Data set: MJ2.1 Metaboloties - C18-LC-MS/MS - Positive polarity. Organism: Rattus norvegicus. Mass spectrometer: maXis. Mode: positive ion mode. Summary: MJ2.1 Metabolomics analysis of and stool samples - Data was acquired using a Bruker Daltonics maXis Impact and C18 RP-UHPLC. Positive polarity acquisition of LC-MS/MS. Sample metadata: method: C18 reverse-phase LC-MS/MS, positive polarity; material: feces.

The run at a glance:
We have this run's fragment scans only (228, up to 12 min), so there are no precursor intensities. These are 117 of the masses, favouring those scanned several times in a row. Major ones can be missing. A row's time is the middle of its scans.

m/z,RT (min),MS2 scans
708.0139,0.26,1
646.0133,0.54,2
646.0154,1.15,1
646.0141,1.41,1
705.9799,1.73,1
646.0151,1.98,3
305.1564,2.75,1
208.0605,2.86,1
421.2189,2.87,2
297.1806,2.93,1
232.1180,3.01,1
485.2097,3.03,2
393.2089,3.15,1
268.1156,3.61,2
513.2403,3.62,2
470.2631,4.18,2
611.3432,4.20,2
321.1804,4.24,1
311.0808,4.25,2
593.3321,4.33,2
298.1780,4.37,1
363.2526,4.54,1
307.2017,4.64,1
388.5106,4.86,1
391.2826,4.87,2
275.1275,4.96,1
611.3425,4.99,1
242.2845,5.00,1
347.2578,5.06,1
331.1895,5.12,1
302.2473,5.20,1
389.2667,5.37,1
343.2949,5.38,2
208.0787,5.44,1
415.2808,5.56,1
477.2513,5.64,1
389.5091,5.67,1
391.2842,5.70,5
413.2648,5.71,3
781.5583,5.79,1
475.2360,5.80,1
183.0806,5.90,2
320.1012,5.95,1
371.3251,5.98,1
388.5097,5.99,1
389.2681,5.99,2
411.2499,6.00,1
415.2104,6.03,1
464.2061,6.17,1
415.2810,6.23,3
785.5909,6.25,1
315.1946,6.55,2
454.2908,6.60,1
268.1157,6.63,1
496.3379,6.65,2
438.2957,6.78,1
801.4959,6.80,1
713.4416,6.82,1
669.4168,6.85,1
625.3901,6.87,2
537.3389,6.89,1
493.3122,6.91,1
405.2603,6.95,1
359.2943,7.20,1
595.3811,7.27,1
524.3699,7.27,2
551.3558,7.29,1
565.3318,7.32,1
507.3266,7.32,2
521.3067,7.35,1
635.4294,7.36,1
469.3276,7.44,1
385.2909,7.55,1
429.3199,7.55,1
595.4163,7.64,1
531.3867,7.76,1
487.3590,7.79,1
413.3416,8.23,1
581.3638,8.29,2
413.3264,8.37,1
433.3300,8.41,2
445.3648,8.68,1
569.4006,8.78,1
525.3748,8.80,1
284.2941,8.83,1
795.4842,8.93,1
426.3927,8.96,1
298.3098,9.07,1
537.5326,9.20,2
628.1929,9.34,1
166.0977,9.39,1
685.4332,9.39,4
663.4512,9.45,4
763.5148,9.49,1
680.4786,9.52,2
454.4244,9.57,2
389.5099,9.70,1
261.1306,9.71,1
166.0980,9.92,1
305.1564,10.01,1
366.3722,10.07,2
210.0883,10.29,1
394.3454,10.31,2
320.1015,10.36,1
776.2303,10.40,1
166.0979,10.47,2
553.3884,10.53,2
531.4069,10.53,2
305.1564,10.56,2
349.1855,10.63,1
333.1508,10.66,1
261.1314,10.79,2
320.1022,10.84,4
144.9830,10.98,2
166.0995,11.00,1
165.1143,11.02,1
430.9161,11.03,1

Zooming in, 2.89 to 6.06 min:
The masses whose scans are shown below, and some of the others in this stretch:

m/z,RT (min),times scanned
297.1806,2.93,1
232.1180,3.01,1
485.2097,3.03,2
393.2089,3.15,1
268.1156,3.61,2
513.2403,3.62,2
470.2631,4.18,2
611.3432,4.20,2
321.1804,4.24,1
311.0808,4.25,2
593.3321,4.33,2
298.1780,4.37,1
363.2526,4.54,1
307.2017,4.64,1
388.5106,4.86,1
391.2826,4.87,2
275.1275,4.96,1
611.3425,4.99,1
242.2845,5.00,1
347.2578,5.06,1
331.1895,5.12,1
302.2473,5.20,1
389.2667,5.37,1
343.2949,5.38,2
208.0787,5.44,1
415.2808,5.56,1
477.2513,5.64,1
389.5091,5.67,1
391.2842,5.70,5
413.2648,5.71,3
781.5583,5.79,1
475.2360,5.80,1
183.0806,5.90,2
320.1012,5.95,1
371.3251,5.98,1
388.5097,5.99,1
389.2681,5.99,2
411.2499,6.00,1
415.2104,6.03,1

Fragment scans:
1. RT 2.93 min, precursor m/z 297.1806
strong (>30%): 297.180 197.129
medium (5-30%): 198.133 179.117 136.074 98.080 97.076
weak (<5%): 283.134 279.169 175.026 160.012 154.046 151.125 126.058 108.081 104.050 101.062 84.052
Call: Ion C15H25N2O4+, likely [M+H]+ of C15H24N2O4; structure open.
Fragment ions: 97.076: C5H9N2+; 104.050: C7H6N+; 108.081: C7H10N+; 179.117: C10H15N2O+; 197.129: C10H17N2O2+; 279.169: C15H23N2O3+; 297.180: C15H25N2O4+ (precursor)

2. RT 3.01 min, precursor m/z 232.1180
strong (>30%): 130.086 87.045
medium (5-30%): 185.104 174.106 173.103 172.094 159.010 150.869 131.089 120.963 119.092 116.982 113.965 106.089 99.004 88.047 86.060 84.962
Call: Ion C10H18NO5+, likely [M+H]+ of C10H17NO5; structure open.
Fragment ions: 86.060: C4H8NO+; 87.045: C4H7O2+; 116.982: C3HO5+; 130.086: C6H12NO2+
Structure candidates for C10H17NO5 [M+H]+, most likely first: 2-[acetyl(2-acetyloxyethyl)amino]ethyl acetate, CC(=O)OCCN(CCOC(C)=O)C(C)=O, p=0.40; something else, p=0.60

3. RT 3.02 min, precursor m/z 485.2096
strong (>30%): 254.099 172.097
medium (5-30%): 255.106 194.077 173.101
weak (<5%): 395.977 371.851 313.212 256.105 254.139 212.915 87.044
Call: Appears at about the same time as scan 2, and together they fit one molecule, C10H17NO5, as [M+H]+ there and [2M+Na]+ here. The ion is then C20H34N2NaO10+.
Fragment ions: 172.097: C8H14NO3+; 254.099: C10H17NNaO5+

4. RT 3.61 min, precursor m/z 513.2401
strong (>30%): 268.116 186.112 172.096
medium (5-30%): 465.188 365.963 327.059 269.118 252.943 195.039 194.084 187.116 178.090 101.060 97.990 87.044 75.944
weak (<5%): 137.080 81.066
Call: Best ion formula, uncertain: C22H38N2NaO10+.
Fragment ions: 87.044: C4H7O2+; 101.060: C5H9O2+; 186.112: C9H16NO3+; 195.039: C8H7N2O4+; 268.116: C11H19NNaO5+

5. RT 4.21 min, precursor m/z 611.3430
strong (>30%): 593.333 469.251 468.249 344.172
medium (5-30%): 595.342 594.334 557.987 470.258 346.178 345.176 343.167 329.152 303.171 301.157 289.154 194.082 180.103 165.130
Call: Ion C33H47N4O7+, likely [M+H]+ of C33H46N4O7; structure open.
Fragment ions: 180.103: C10H14NO2+; 194.082: C10H12NO3+; 289.154: C16H21N2O3+; 301.157: C20H19N3+•; 303.171: C17H23N2O3+; 343.167: C19H23N2O4+; 344.172: C16H26NO7+; 468.249: C26H34N3O5+; 593.333: C33H45N4O6+
Structure candidates for C33H46N4O7 [M+H]+, most likely first: CCC1C(C=C2NC(Cc3[nH]c(CC4NC(=O)C(C(C)O)=C4C)c(C)c3CCC(=O)O)=C(CCC(=O)O)C2C)NC(=O)C1C, p=0.06; CC=C1C(O)NC(Cc2[nH]c(C=c3[nH]c(=C(O)C4NC(=O)C(C)C4CC)c(C)c3CCC(=O)O)c(CCC(=O)O)c2C)C1C, p=0.06; something else, p=0.88

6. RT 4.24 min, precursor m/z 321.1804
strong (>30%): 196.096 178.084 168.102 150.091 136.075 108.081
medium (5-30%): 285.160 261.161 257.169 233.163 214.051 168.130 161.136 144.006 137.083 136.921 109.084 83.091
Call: Ion C17H25N2O4+, likely [M+H]+ of C17H24N2O4; structure open.
Fragment ions: 108.081: C7H10N+; 136.075: C8H10NO+; 137.083: C8H11NO+•; 150.091: C9H12NO+; 168.102: C9H14NO2+; 285.160: C17H21N2O2+

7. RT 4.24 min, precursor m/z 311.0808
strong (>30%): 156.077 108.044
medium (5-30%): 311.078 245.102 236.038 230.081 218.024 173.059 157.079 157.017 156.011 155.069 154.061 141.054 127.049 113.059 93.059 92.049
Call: Likely Sulfadimethoxine, COc1cc(NS(=O)(=O)c2ccc(N)cc2)nc(OC)n1 (C12H14N4O4S, [M+H]+).
Fragment ions: 92.049: C6H6N+ from *c1ccc(N)cc1; 108.044: C6H6NO+; 154.061: C6H8N3O2+ from *Nc1cc(OC)nc(OC)n1; 156.011: C6H6NO2S+ from *S(=O)(=O)c1ccc(N)cc1; 156.077: C6H10N3O2+ from *Nc1cc(OC)nc(OC)n1; 157.017: C4H5N4OS+; 173.059: C9H7N3O+•; 236.038: C11H10NO3S+; 311.078: C12H15N4O4S+ (precursor)
Structure candidates for C12H14N4O4S [M+H]+, most likely first: Sulfadimethoxine, COc1cc(NS(=O)(=O)c2ccc(N)cc2)nc(OC)n1, p=0.76; sulphamoprine, COc1cc(OC)nc(NS(=O)(=O)c2ccc(N)cc2)n1, p=0.09; Sulfadoxine, COc1ncnc(NS(=O)(=O)c2ccc(N)cc2)c1OC, p=0.05; something else, p=0.10

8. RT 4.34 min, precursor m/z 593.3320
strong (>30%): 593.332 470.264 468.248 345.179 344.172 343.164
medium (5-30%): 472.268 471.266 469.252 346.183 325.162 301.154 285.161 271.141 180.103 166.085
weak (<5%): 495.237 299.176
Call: Ion C33H45N4O6+, likely [M+H]+ of C33H44N4O6; structure open. Class: Tetrapyrroles and derivatives.
Fragment ions: 166.085: C9H12NO2+; 271.141: C11H19N4O4+; 285.161: C17H21N2O2+; 299.176: C18H23N2O2+; 301.154: C17H21N2O3+; 343.164: C19H23N2O4+; 344.172: C19H24N2O4+•; 345.179: C14H25N4O6+; 468.248: C26H34N3O5+; 470.264: C26H36N3O5+; 593.332: C33H45N4O6+ (precursor)
Structure candidates for C33H44N4O6 [M+H]+, most likely first: CCC1=C(C)C(=O)NC1CC1=NC(=Cc2[nH]c(CC3NC(=O)C(CC)C3C)c(C)c2CCC(=O)O)C(CCC(=O)O)=C1C (in silico), p=0.12; CCC=C(C)C(Cc1[nH]c(C=C2N=C(CC3NC(=O)C(C)=C3CC)C(C)=C2CCC(=O)O)c(CCC(=O)O)c1C)NC=O, p=0.04; something else, p=0.84

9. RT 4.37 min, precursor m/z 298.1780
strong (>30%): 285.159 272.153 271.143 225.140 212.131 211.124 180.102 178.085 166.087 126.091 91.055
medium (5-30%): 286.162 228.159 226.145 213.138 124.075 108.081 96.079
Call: Low-mass fragments fit 166.087 C9H12NO2+, 126.091 C7H12NO+, 108.081 C7H10N+. Formula: undetermined. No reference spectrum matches.

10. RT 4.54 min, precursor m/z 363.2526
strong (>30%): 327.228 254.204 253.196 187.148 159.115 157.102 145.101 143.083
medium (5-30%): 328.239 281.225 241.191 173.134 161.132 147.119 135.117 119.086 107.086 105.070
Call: Ion formula C22H35O4+; adduct and structure open.

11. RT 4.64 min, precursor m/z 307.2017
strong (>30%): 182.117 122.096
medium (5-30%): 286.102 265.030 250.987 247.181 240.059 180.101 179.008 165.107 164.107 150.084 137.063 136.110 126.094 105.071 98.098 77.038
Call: Ion C17H27N2O3+, likely [M+H]+ of C17H26N2O3; structure open.
Fragment ions: 77.038: C6H5+; 122.096: C8H12N+; 164.107: C10H14NO+; 180.101: C10H14NO2+; 182.117: C10H16NO2+; 247.181: C15H23N2O+

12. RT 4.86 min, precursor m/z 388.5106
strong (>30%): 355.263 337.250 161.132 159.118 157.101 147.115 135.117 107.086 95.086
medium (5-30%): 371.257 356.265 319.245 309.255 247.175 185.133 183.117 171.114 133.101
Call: Low-mass fragments fit 161.132 C12H17+, 157.101 C12H13+, 135.117 C10H15+, 133.101 C10H13+, 107.086 C8H11+, 95.086 C7H11+. Formula: undetermined. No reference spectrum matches.

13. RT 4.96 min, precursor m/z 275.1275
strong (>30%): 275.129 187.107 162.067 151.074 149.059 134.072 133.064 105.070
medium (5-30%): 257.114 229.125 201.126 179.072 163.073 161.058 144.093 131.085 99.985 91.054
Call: Ion formula C16H19O4+; adduct and structure open.

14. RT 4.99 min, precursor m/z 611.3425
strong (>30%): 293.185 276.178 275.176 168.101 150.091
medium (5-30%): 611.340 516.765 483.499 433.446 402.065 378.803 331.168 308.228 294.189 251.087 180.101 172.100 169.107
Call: Formula: undetermined. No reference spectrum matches.

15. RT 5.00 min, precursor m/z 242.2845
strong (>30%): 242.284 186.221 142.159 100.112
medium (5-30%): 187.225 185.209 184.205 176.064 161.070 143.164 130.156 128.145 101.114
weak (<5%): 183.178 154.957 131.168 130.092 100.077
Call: Ion formula C16H36N+; adduct and structure open. A better scan would help confirm this.
Fragment ions: 100.112: C6H14N+; 142.159: C9H20N+; 186.221: C12H28N+; 242.284: C16H36N+ (precursor)

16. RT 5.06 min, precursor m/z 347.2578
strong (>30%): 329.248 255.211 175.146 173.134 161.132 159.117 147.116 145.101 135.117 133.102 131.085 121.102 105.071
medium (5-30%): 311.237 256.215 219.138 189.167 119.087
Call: Ion formula C22H35O3+; adduct and structure open. Class: Steroids and steroid derivatives.
Fragment ions: 105.071: C8H9+; 121.102: C9H13+; 131.085: C10H11+; 135.117: C10H15+; 145.101: C11H13+; 147.116: C11H15+; 159.117: C12H15+; 161.132: C12H17+; 219.138: C14H19O2+; 255.211: C19H27+; 311.237: C22H31O+; 329.248: C22H33O2+
Structure candidates, most likely first: CC1C(=O)OC2CC3C4CCC5CC(O)CCC5(C)C4CCC3(C)C21 as [M+H]+, p=0.13; Dinordeoxycholic acid, CC(C(=O)O)C1CCC2C3CCC4CC(O)CCC4(C)C3CC(O)C12C as [M+H-H2O]+, p=0.06; Bis-nor-chenodeoxycholic-acid, CC(C(=O)O)C1CCC2C3C(O)CC4CC(O)CCC4(C)C3CCC12C as [M+H-H2O]+, p=0.04; something else, p=0.77

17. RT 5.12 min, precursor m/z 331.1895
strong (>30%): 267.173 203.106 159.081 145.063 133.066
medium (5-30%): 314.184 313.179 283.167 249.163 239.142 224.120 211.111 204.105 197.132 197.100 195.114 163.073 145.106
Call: Tentatively 15-Hydroxy-7-oxodehydroabietic acid, CC(C)(O)c1ccc2c(c1)C(=O)CC1C(C)(C(=O)O)CCCC21C or a related isomer (C20H26O4, [M+H]+).
Fragment ions: 133.066: C9H9O+; 159.081: C11H11O+; 197.132: C15H17+; 203.106: C13H15O2+; 211.111: C15H15O+; 224.120: C16H16O+•; 239.142: C17H19O+; 249.163: C19H21+; 267.173: C19H23O+; 313.179: C20H25O3+
Structure candidates for C20H26O4 [M+H]+, most likely first: 15-Hydroxy-7-oxodehydroabietic acid, CC(C)(O)c1ccc2c(c1)C(=O)CC1C(C)(C(=O)O)CCCC21C, p=0.30; something else, p=0.70

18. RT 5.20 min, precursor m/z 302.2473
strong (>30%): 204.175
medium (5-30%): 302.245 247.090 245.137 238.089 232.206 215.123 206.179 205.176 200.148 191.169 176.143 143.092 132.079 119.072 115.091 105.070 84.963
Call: Ion C20H32NO+, likely [M+H]+ of C20H31NO; structure open.
Fragment ions: 105.070: C8H9+; 176.143: C12H18N+; 204.175: C14H22N+; 232.206: C16H26N+; 302.245: C20H32NO+ (precursor)

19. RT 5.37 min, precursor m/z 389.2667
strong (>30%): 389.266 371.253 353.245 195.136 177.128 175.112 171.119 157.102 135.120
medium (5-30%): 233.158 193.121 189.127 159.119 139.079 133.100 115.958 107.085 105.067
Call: Mass differences fit 2 H2O to 353.245. Low-mass fragments fit 157.102 C12H13+. Formula: undetermined. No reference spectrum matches.

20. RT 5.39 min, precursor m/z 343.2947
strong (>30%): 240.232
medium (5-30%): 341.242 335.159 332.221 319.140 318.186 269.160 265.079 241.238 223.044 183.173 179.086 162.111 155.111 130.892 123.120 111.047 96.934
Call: Best ion formula, uncertain: C19H39N2O3+.
Fragment ions: 183.173: C12H23O+; 240.232: C15H30NO+

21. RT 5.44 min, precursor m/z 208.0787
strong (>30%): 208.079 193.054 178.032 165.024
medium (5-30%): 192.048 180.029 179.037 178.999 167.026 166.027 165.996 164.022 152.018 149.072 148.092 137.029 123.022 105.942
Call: Ion C11H14NOS+, likely [M+H]+ of C11H13NOS; structure open. A better scan would help confirm this.
Fragment ions: 165.024: C8H7NOS+•; 178.032: C9H8NOS+; 192.048: C10H10NOS+; 208.079: C11H14NOS+ (precursor)

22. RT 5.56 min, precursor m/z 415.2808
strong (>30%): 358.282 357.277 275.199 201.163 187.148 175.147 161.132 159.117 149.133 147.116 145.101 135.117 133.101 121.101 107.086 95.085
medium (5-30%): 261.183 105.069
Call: [M+Na]+ of C24H40O4; probably ChenoDeoxyCholic acid, CC(CCC(=O)O)C1CCC2C3C(O)CC4CC(O)CCC4(C)C3CCC12C or a near isomer.
Fragment ions: 95.085: C7H11+; 105.069: C8H9+; 107.086: C8H11+; 121.101: C9H13+; 133.101: C10H13+; 135.117: C10H15+; 145.101: C11H13+; 147.116: C11H15+; 149.133: C11H17+; 159.117: C12H15+; 161.132: C12H17+; 175.147: C13H19+; 187.148: C14H19+; 201.163: C15H21+; 261.183: C15H26NaO2+; 275.199: C16H28NaO2+

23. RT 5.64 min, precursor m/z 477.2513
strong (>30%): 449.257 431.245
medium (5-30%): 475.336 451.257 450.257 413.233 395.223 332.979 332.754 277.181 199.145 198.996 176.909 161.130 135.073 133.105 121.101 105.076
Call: Mass differences fit CO to 449.257, CH2O2 to 431.245. Low-mass fragments fit 121.101 C9H13+. Formula: undetermined. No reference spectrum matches.

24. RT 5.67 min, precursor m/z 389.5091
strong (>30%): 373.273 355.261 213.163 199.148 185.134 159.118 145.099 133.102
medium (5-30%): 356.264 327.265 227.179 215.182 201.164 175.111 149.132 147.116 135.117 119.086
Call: Low-mass fragments fit 159.118 C12H15+, 149.132 C11H17+, 135.117 C10H15+, 133.102 C10H13+, 119.086 C9H11+. Formula: undetermined. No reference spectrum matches.

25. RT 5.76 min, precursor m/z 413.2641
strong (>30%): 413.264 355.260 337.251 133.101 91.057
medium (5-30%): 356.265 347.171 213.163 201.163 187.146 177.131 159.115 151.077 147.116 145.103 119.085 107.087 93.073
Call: Best ion formula, uncertain: C24H38NaO4+. A better scan would help confirm this.

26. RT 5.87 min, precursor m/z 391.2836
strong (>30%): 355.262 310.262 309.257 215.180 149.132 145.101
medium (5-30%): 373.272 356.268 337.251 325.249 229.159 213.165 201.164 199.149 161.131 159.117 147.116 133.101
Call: Level 2: 12-Ketolithocholic acid | C24H38O4 | [M+H]+ | CC(CCC(=O)O)C1CCC2C3CCC4CC(O)CCC4(C)C3CC(=O)C12C.
Fragment ions: 133.101: C10H13+; 145.101: C11H13+; 147.116: C11H15+; 149.132: C11H17+; 159.117: C12H15+; 199.149: C15H19+; 201.164: C15H21+; 213.165: C16H21+; 215.180: C16H23+; 229.159: C16H21O+; 309.257: C23H33+; 337.251: C24H33O+; 355.262: C24H35O2+; 373.272: C24H37O3+

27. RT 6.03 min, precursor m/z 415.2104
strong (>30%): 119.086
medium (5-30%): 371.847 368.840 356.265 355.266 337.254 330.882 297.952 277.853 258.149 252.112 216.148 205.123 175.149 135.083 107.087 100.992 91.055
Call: Ion formula C24H31O6+; adduct and structure open.
Fragment ions: 91.055: C7H7+; 119.086: C9H11+; 205.123: C13H17O2+

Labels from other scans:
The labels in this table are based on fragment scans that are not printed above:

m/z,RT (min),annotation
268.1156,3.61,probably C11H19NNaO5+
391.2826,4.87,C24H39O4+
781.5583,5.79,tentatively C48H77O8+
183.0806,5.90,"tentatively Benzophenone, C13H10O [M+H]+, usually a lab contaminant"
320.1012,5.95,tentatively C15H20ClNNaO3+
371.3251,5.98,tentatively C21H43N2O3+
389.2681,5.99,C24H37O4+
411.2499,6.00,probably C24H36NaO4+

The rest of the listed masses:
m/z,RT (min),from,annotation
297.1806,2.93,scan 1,probably C15H24N2O4 [M+H]+
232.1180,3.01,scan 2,probably C10H17NO5 [M+H]+
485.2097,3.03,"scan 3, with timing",probably [2M+Na]+ of the molecule that gives 232.1180 (C10H17NO5)
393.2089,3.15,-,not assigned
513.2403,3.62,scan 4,tentatively C22H38N2NaO10+
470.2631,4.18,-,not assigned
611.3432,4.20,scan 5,probably C33H46N4O7 [M+H]+
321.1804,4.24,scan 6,probably C17H24N2O4 [M+H]+
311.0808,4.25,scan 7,"likely Sulfadimethoxine, C12H14N4O4S [M+H]+, often an added standard"
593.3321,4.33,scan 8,probably C33H44N4O6 [M+H]+
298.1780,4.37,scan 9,not assigned
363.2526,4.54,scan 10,probably C22H35O4+
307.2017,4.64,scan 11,probably C17H26N2O3 [M+H]+
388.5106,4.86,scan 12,not assigned
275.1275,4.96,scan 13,probably C16H19O4+
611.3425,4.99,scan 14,not assigned
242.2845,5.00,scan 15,probably C16H36N+
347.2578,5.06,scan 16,C22H35O3+
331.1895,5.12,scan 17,"tentatively 15-Hydroxy-7-oxodehydroabietic acid or an isomer, C20H26O4 [M+H]+"
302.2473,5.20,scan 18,probably C20H31NO [M+H]+
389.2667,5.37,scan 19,not assigned
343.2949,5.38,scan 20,tentatively C19H39N2O3+
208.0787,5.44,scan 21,probably C11H13NOS [M+H]+
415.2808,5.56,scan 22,"likely ChenoDeoxyCholic acid or an isomer, C24H40O4 [M+Na]+"
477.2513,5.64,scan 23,not assigned
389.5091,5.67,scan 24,not assigned
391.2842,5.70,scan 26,"putatively 12-Ketolithocholic acid, C24H38O4 [M+H]+"
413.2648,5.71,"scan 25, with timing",probably [M+Na]+ of the molecule that gives 391.2842 (putatively 12-Ketolithocholic acid)
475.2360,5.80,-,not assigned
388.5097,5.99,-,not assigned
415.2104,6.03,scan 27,C24H31O6+

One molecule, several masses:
- At 3.01 min, 2 masses probably come from one molecule, C10H17NO5: 232.1180 [M+H]+ and 485.2097 [2M+Na]+.
- At 5.70 min, 2 masses probably come from one molecule, putatively 12-Ketolithocholic acid (C24H38O4): 391.2842 [M+H]+ and 413.2648 [M+Na]+.